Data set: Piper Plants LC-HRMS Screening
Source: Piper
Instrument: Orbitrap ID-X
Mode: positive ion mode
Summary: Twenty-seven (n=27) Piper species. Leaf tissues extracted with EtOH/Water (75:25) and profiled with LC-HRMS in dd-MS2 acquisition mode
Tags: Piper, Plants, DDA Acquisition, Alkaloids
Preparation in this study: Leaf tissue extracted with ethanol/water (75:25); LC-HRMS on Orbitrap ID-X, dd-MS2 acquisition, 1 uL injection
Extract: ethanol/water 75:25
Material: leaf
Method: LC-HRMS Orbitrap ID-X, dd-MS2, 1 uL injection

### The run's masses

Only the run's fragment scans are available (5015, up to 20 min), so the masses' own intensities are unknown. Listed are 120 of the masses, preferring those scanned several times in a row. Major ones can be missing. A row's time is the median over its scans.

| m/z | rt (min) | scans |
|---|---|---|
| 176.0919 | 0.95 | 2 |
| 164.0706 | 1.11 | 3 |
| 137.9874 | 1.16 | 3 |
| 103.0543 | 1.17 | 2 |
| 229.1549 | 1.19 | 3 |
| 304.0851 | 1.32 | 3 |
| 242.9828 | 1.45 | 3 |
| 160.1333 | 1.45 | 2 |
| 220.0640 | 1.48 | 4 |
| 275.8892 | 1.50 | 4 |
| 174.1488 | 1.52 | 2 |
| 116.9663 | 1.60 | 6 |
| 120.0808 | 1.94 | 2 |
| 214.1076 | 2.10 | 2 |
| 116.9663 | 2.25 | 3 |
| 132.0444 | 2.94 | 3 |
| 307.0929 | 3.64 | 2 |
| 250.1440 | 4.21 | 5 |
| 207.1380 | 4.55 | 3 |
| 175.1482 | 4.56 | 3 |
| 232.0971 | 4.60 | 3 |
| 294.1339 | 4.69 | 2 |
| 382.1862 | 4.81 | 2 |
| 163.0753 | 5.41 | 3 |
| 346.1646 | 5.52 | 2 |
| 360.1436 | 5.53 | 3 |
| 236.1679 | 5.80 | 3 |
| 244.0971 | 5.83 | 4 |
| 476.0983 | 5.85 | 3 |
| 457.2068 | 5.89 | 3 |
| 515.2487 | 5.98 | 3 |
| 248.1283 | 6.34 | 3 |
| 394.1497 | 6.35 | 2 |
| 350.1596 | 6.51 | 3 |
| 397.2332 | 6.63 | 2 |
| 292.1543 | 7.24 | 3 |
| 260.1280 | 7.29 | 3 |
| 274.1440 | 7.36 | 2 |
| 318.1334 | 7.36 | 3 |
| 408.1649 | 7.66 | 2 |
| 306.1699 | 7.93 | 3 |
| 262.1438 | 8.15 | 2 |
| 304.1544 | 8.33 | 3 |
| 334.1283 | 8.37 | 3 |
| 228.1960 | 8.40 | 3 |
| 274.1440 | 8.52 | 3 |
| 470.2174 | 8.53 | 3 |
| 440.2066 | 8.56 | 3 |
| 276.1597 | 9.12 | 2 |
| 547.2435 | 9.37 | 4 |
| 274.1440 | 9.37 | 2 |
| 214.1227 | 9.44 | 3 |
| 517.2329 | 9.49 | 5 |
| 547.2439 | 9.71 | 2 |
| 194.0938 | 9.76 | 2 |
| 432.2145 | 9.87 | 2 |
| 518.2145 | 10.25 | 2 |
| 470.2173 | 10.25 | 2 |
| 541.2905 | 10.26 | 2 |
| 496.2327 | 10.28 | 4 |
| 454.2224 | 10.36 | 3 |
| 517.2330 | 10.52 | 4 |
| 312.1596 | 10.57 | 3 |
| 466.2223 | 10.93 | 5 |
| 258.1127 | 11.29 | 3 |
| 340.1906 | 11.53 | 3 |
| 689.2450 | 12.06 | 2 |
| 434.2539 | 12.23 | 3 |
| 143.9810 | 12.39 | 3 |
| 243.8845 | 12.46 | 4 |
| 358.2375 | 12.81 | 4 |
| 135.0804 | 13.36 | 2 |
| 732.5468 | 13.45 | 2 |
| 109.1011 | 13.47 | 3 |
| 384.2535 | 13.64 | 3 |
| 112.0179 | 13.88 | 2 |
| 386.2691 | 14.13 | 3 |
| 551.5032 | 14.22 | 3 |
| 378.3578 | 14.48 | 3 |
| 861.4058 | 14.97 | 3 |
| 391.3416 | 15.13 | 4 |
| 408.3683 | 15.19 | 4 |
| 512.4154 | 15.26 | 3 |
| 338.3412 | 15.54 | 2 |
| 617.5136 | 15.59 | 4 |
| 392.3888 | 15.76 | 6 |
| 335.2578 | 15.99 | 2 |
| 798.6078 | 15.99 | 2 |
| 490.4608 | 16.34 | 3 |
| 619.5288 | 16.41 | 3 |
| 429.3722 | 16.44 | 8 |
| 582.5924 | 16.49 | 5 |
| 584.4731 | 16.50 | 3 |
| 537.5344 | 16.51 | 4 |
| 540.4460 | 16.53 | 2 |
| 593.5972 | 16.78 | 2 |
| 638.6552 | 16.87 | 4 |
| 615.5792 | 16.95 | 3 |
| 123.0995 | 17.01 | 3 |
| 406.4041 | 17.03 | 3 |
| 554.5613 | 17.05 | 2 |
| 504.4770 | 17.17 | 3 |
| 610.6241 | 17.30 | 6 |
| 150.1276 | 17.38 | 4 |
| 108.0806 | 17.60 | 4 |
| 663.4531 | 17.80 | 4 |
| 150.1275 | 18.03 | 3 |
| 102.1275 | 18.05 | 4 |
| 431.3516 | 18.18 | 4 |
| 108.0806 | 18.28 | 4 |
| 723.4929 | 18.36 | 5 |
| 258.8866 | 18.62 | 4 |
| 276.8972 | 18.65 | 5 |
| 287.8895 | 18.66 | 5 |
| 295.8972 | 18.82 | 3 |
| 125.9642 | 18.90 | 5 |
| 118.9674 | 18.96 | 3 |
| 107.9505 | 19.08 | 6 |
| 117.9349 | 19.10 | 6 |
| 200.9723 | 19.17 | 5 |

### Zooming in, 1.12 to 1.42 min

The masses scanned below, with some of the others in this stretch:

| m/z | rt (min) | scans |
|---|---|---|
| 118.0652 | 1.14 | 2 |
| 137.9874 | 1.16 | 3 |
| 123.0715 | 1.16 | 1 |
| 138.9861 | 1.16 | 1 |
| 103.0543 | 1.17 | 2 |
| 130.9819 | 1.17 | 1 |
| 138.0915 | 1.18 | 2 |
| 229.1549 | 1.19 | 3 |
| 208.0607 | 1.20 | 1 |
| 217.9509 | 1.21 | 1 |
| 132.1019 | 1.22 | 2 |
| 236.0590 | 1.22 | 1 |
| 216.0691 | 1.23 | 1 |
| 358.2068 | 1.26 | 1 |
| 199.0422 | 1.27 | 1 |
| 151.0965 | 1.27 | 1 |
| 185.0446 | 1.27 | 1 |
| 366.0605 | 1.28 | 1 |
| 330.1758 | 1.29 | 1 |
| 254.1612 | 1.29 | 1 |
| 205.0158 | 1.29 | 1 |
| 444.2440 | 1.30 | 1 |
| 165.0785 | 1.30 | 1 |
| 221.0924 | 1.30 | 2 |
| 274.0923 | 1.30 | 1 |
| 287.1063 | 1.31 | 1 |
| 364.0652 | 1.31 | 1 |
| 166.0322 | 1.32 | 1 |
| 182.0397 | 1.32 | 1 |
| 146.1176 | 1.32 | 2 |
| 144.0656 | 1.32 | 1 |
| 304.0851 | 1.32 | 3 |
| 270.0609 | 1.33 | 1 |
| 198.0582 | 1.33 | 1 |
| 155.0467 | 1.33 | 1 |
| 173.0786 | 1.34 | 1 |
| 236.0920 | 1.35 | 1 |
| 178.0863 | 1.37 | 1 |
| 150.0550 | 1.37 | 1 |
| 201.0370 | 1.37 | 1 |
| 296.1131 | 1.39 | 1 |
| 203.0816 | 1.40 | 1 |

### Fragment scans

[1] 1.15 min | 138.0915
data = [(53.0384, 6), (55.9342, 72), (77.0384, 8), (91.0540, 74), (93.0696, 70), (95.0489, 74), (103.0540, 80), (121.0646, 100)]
Composition C8H12NO+; not identified further. Likely class: Benzene and substituted derivatives.
Assigned peaks:
  m/z 121.0646 C8H9O+ (loss of NH3)
  m/z 103.0540 C8H7+ (loss of H2O + NH3)
  m/z 95.0489 C6H7O+ (loss of C2H5N)
  m/z 93.0696 C7H9+ (loss of CH3NO)
  m/z 91.0540 C7H7+ (loss of CH5NO)
  m/z 77.0384 C6H5+ (loss of C2H7NO)
  m/z 53.0384 C4H5+ (loss of C4H7NO)

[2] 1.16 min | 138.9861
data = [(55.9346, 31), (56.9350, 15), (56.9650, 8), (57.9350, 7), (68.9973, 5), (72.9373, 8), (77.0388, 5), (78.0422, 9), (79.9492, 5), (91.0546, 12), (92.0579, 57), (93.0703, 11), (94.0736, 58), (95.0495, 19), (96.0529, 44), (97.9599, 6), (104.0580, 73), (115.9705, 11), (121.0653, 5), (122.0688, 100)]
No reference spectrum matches. Formula: undetermined.

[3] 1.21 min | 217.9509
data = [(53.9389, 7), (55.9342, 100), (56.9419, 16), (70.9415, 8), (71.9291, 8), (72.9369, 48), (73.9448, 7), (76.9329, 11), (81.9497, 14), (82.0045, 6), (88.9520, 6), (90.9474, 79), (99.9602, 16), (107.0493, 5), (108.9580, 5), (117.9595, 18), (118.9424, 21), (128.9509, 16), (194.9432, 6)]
Reads as inorganic or metal-containing ion.

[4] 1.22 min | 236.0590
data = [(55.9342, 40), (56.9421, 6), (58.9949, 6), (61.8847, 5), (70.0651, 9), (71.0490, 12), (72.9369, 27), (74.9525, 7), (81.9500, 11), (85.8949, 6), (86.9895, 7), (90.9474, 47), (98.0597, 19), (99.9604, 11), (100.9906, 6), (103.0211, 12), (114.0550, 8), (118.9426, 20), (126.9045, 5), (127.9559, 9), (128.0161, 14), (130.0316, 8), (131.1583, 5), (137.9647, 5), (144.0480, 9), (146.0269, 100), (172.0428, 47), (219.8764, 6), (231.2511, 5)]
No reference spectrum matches. Formula: undetermined. Precursor loses CH2O2 + H2O to 172.0428. By mass alone: 114.0550 C5H8NO2+, 98.0597 C5H8NO+, 71.0490 C4H7O+, 70.0651 C4H8N+.

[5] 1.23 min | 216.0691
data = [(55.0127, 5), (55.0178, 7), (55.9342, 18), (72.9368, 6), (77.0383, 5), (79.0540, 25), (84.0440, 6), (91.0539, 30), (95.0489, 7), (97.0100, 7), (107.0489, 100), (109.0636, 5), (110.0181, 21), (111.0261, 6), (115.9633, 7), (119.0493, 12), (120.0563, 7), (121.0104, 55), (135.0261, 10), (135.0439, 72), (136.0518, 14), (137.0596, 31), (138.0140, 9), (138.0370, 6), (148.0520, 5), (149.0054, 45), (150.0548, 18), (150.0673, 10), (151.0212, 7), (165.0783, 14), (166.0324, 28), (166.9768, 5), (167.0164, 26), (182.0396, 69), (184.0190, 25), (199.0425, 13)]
Likely formula C9H13NO3S ([M+H]+, ion C9H14NO3S+).
Assigned peaks:
  m/z 199.0425 C9H11O3S+ (loss of NH3)
  m/z 184.0190 C8H8O3S+•
  m/z 182.0396 C9H10O2S+•
  m/z 167.0164 C8H7O2S+
  m/z 166.0324 C8H8NOS+
  m/z 165.0783 C9H11NO2+•
  m/z 151.0212 C8H7OS+
  m/z 150.0673 C9H10O2+•
  m/z 150.0548 C8H8NO2+
  m/z 149.0054 C8H5OS+
  m/z 138.0370 C7H8NS+ (loss of C2H6O3)
  m/z 137.0596 C8H9O2+ (loss of CH5NOS)
  m/z 136.0518 C8H8O2+•
  m/z 135.0439 C8H7O2+
  m/z 135.0261 C8H7S+
  m/z 121.0104 C7H5S+
  m/z 119.0493 C8H7O+
  m/z 111.0261 C6H7S+
  m/z 110.0181 C6H6S+•
  m/z 107.0489 C7H7O+
  m/z 97.0100 C5H5S+
  m/z 95.0489 C6H7O+
  m/z 91.0539 C7H7+
  m/z 84.0440 C4H6NO+
  m/z 79.0540 C6H7+
  m/z 77.0383 C6H5+
  m/z 55.0178 C3H3O+

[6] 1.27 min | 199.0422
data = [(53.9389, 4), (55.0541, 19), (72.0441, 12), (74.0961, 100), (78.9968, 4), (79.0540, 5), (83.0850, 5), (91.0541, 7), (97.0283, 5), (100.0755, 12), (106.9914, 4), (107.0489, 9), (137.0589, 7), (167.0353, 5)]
Elutes with scan 5, and together they fit one molecule, C9H13NO3S, as [M+H]+ there and [M+H-NH3]+ here. So this ion is probably C9H11O3S+.

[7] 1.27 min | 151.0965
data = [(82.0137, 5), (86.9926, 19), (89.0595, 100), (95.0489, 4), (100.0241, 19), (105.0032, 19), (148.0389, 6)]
Likely formula C6H14O4 ([M+H]+, ion C6H15O4+).
Ranked candidates for C6H14O4 [M+H]+:
  Triethylene glycol, OCCOCCOCCO (49%)
  none of these (51%)
Assigned peaks:
  m/z 89.0595 C4H9O2+ (loss of C2H6O2)

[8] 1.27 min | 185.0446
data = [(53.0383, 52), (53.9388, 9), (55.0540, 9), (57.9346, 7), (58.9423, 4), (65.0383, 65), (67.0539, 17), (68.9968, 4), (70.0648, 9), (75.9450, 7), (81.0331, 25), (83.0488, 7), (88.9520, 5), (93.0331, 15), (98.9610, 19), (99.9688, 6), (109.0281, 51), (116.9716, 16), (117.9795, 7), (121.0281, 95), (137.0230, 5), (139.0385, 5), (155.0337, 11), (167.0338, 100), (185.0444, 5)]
Likely formula C8H8O5 ([M+H]+, ion C8H9O5+).
Assigned peaks:
  m/z 185.0444 C8H9O5+ precursor
  m/z 167.0338 C8H7O4+ (loss of H2O)
  m/z 155.0337 C7H7O4+ (loss of CH2O)
  m/z 139.0385 C7H7O3+ (loss of CH2O2)
  m/z 137.0230 C7H5O3+ (loss of CH4O2)
  m/z 121.0281 C7H5O2+ (loss of CH2O2 + H2O)
  m/z 109.0281 C6H5O2+ (loss of C2H4O3)
  m/z 93.0331 C6H5O+ (loss of C2H4O4)
  m/z 83.0488 C5H7O+
  m/z 81.0331 C5H5O+
  m/z 68.9968 C3HO2+
  m/z 67.0539 C5H7+
  m/z 65.0383 C5H5+
  m/z 55.0540 C4H7+
  m/z 53.0383 C4H5+

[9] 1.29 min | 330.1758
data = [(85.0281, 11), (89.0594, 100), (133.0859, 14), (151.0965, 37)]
Composition C12H28NO9+; not identified further. Likely class: Organooxygen compounds.
Assigned peaks:
  m/z 151.0965 C6H15O4+
  m/z 133.0859 C6H13O3+
  m/z 89.0594 C4H9O2+
  m/z 85.0281 C4H5O2+

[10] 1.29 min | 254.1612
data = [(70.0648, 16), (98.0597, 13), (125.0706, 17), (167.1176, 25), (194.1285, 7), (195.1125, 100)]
Likely formula C11H19N5O2 ([M+H]+, ion C11H20N5O2+). Likely class: Carboxylic acids and derivatives.
Ranked candidates for C11H19N5O2 [M+H]+:
  Verpacamide A, NC(N)=NCCCC1NC(=O)C2CCCN2C1=O (51%)
  none of these (49%)
Assigned peaks:
  m/z 195.1125 C10H15N2O2+ (loss of CH5N3)
  m/z 194.1285 C10H16N3O+ (loss of CH4N2O)
  m/z 167.1176 C9H15N2O+ (loss of C2H5N3O)
  m/z 125.0706 C6H9N2O+
  m/z 98.0597 C5H8NO+
  m/z 70.0648 C4H8N+

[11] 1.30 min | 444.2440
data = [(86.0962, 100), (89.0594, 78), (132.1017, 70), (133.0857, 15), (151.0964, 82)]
Precursor ion composition C18H38NO11+; no structure assigned.
Assigned peaks:
  m/z 151.0964 C6H15O4+
  m/z 133.0857 C6H13O3+
  m/z 89.0594 C4H9O2+

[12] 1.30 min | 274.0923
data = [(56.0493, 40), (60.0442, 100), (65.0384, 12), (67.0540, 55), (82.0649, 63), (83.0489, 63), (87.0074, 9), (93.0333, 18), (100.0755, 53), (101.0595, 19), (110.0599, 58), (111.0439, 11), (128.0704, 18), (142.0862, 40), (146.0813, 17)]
Tentative composition C11H16NO7+.
Assigned peaks:
  m/z 146.0813 C6H12NO3+
  m/z 142.0862 C7H12NO2+
  m/z 128.0704 C6H10NO2+
  m/z 111.0439 C6H7O2+
  m/z 110.0599 C6H8NO+
  m/z 101.0595 C5H9O2+
  m/z 100.0755 C5H10NO+
  m/z 93.0333 C6H5O+
  m/z 87.0074 C3H3O3+
  m/z 83.0489 C5H7O+
  m/z 82.0649 C5H8N+
  m/z 67.0540 C5H7+
  m/z 65.0384 C5H5+
  m/z 60.0442 C2H6NO+
  m/z 56.0493 C3H6N+

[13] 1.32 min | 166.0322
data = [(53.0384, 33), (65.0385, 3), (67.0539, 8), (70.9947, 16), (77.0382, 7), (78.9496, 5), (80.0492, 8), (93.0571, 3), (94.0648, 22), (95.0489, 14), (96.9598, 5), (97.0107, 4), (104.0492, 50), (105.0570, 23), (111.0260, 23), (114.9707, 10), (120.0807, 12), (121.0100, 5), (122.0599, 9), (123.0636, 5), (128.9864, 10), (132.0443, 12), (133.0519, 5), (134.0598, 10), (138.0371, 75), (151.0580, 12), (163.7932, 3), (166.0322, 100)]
Tentative composition C8H8NOS+.
Assigned peaks:
  m/z 166.0322 C8H8NOS+ precursor
  m/z 138.0371 C7H8NS+ (loss of CO)
  m/z 134.0598 C8H8NO+ (loss of S)
  m/z 132.0443 C8H6NO+ (loss of H2S)
  m/z 122.0599 C7H8NO+ (loss of CS)
  m/z 121.0100 C7H5S+ (loss of CH3NO)
  m/z 111.0260 C6H7S+ (loss of C2HNO)
  m/z 105.0570 C7H7N+•
  m/z 104.0492 C7H6N+ (loss of CH2OS)
  m/z 97.0107 C5H5S+ (loss of C3H3NO)
  m/z 95.0489 C6H7O+ (loss of C2HNS)
  m/z 94.0648 C6H8N+ (loss of C2OS)
  m/z 80.0492 C5H6N+ (loss of C3H2OS)
  m/z 77.0382 C6H5+ (loss of C2H3NOS)
  m/z 70.9947 C3H3S+ (loss of C5H5NO)
  m/z 67.0539 C5H7+ (loss of C3HNOS)
  m/z 65.0385 C5H5+
  m/z 53.0384 C4H5+

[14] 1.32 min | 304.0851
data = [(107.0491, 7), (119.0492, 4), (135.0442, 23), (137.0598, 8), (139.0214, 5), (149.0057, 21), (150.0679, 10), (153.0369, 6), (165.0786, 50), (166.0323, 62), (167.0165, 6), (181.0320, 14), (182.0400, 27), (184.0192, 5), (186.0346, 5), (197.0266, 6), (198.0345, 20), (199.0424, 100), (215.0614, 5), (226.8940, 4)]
Likely formula C12H17NO6S ([M+H]+, ion C12H18NO6S+).
Assigned peaks:
  m/z 199.0424 C9H11O3S+
  m/z 198.0345 C9H10O3S+•
  m/z 197.0266 C9H9O3S+
  m/z 182.0400 C9H10O2S+•
  m/z 181.0320 C9H9O2S+
  m/z 167.0165 C8H7O2S+
  m/z 166.0323 C8H8NOS+
  m/z 165.0786 C9H11NO2+•
  m/z 153.0369 C8H9OS+
  m/z 150.0679 C9H10O2+•
  m/z 149.0057 C8H5OS+
  m/z 139.0214 C7H7OS+
  m/z 137.0598 C8H9O2+
  m/z 135.0442 C8H7O2+
  m/z 119.0492 C8H7O+
  m/z 107.0491 C7H7O+

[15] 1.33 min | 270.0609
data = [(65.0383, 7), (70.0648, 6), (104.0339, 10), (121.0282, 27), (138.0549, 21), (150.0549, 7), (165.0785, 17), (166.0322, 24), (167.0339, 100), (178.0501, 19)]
Level 4: C11H11NO7 | [M+H]+.
Assigned peaks:
  m/z 178.0501 C9H8NO3+ (loss of C2H4O4)
  m/z 167.0339 C8H7O4+
  m/z 165.0785 C9H11NO2+•
  m/z 150.0549 C8H8NO2+
  m/z 138.0549 C7H8NO2+
  m/z 121.0282 C7H5O2+
  m/z 104.0339 C3H6NO3+
  m/z 70.0648 C4H8N+
  m/z 65.0383 C5H5+

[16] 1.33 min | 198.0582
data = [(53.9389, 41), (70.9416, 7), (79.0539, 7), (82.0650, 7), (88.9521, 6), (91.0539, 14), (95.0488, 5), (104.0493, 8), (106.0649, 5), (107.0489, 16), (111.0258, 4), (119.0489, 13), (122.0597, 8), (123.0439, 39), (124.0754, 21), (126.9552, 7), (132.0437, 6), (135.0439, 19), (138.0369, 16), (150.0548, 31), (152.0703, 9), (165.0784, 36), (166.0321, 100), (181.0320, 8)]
Likely formula C9H11NO2S ([M+H]+, ion C9H12NO2S+).
Assigned peaks:
  m/z 181.0320 C9H9O2S+ (loss of NH3)
  m/z 166.0321 C8H8NOS+ (loss of CH4O)
  m/z 165.0784 C9H11NO2+•
  m/z 152.0703 C8H10NO2+ (loss of CH2S)
  m/z 150.0548 C8H8NO2+ (loss of CH4S)
  m/z 138.0369 C7H8NS+ (loss of C2H4O2)
  m/z 135.0439 C8H7O2+ (loss of CH5NS)
  m/z 132.0437 C8H6NO+
  m/z 124.0754 C7H10NO+ (loss of C2H2OS)
  m/z 123.0439 C7H7O2+ (loss of C2H5NS)
  m/z 122.0597 C7H8NO+ (loss of C2H4OS)
  m/z 119.0489 C8H7O+ (loss of CH5NOS)
  m/z 111.0258 C6H7S+ (loss of C3H5NO2)
  m/z 107.0489 C7H7O+ (loss of C2H5NOS)
  m/z 106.0649 C7H8N+ (loss of C2H4O2S)
  m/z 104.0493 C7H6N+ (loss of C2H6O2S)
  m/z 95.0488 C6H7O+
  m/z 91.0539 C7H7+
  m/z 82.0650 C5H8N+
  m/z 79.0539 C6H7+

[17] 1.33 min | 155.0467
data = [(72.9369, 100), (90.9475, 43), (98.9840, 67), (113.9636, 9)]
Tentative composition C4H12O4P+. Much of the strong signal is not assigned to this ion.

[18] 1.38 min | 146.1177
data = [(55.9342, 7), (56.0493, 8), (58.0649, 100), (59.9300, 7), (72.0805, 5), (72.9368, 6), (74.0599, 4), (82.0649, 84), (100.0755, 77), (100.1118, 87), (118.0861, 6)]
Composition C7H16NO2+; not identified further.
Assigned peaks:
  m/z 118.0861 C5H12NO2+ (loss of C2H4)
  m/z 100.1118 C6H14N+ (loss of CH2O2)
  m/z 100.0755 C5H10NO+ (loss of C2H6O)
  m/z 82.0649 C5H8N+
  m/z 74.0599 C3H8NO+ (loss of C4H8O)
  m/z 72.0805 C4H10N+ (loss of C3H6O2)
  m/z 58.0649 C3H8N+ (loss of C4H8O2)
  m/z 56.0493 C3H6N+ (loss of C4H10O2)

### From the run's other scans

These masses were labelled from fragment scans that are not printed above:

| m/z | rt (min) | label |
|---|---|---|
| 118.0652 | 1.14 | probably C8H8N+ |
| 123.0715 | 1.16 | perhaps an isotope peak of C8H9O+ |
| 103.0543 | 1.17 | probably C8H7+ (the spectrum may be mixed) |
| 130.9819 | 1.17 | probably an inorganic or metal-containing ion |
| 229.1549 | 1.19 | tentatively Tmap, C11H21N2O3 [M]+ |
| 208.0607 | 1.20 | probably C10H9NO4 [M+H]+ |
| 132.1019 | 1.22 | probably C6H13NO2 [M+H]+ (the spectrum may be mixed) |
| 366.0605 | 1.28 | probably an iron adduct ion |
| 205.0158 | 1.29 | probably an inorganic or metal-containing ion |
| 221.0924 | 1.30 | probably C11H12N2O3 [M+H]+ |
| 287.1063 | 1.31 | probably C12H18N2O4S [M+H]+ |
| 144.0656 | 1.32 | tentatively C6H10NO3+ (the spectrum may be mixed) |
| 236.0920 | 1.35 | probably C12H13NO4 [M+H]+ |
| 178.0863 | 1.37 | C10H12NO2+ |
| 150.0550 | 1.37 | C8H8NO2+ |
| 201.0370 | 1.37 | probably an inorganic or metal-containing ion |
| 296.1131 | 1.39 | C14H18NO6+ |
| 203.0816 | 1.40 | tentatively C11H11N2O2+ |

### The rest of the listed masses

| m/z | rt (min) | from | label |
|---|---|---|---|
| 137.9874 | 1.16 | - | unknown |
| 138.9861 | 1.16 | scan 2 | unknown |
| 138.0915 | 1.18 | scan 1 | C8H12NO+ |
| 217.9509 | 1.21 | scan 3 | probably an inorganic or metal-containing ion |
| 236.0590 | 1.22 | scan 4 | unknown |
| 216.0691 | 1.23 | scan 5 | probably C9H13NO3S [M+H]+ |
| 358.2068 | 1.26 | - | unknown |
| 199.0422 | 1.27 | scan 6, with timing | probably [M+H-NH3]+ of the molecule that gives 216.0691 (C9H13NO3S) |
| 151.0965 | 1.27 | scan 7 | probably C6H14O4 [M+H]+ |
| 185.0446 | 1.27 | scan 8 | probably C8H8O5 [M+H]+ |
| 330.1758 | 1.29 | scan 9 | C12H28NO9+ |
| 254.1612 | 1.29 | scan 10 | probably C11H19N5O2 [M+H]+ |
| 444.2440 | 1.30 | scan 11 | C18H38NO11+ |
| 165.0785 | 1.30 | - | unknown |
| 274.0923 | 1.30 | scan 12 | tentatively C11H16NO7+ |
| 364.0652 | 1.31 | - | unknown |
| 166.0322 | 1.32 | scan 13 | tentatively C8H8NOS+ |
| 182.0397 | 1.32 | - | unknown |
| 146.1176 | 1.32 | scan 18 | C7H16NO2+ |
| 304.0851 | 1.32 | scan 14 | probably C12H17NO6S [M+H]+ |
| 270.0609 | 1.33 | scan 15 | probably C11H11NO7 [M+H]+ |
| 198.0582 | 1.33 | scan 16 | probably C9H11NO2S [M+H]+ |
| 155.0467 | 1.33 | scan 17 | tentatively C4H12O4P+ (the spectrum may be mixed) |
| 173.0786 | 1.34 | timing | probably [M+Na]+ of the molecule that gives 151.0965 (C6H14O4) |

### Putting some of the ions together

- At 1.23 min, 2 masses probably come from one molecule, C9H13NO3S: 216.0691 [M+H]+ and 199.0422 [M+H-NH3]+.
- At 1.27 min, 2 masses probably come from one molecule, C6H14O4: 151.0965 [M+H]+ and 173.0786 [M+Na]+.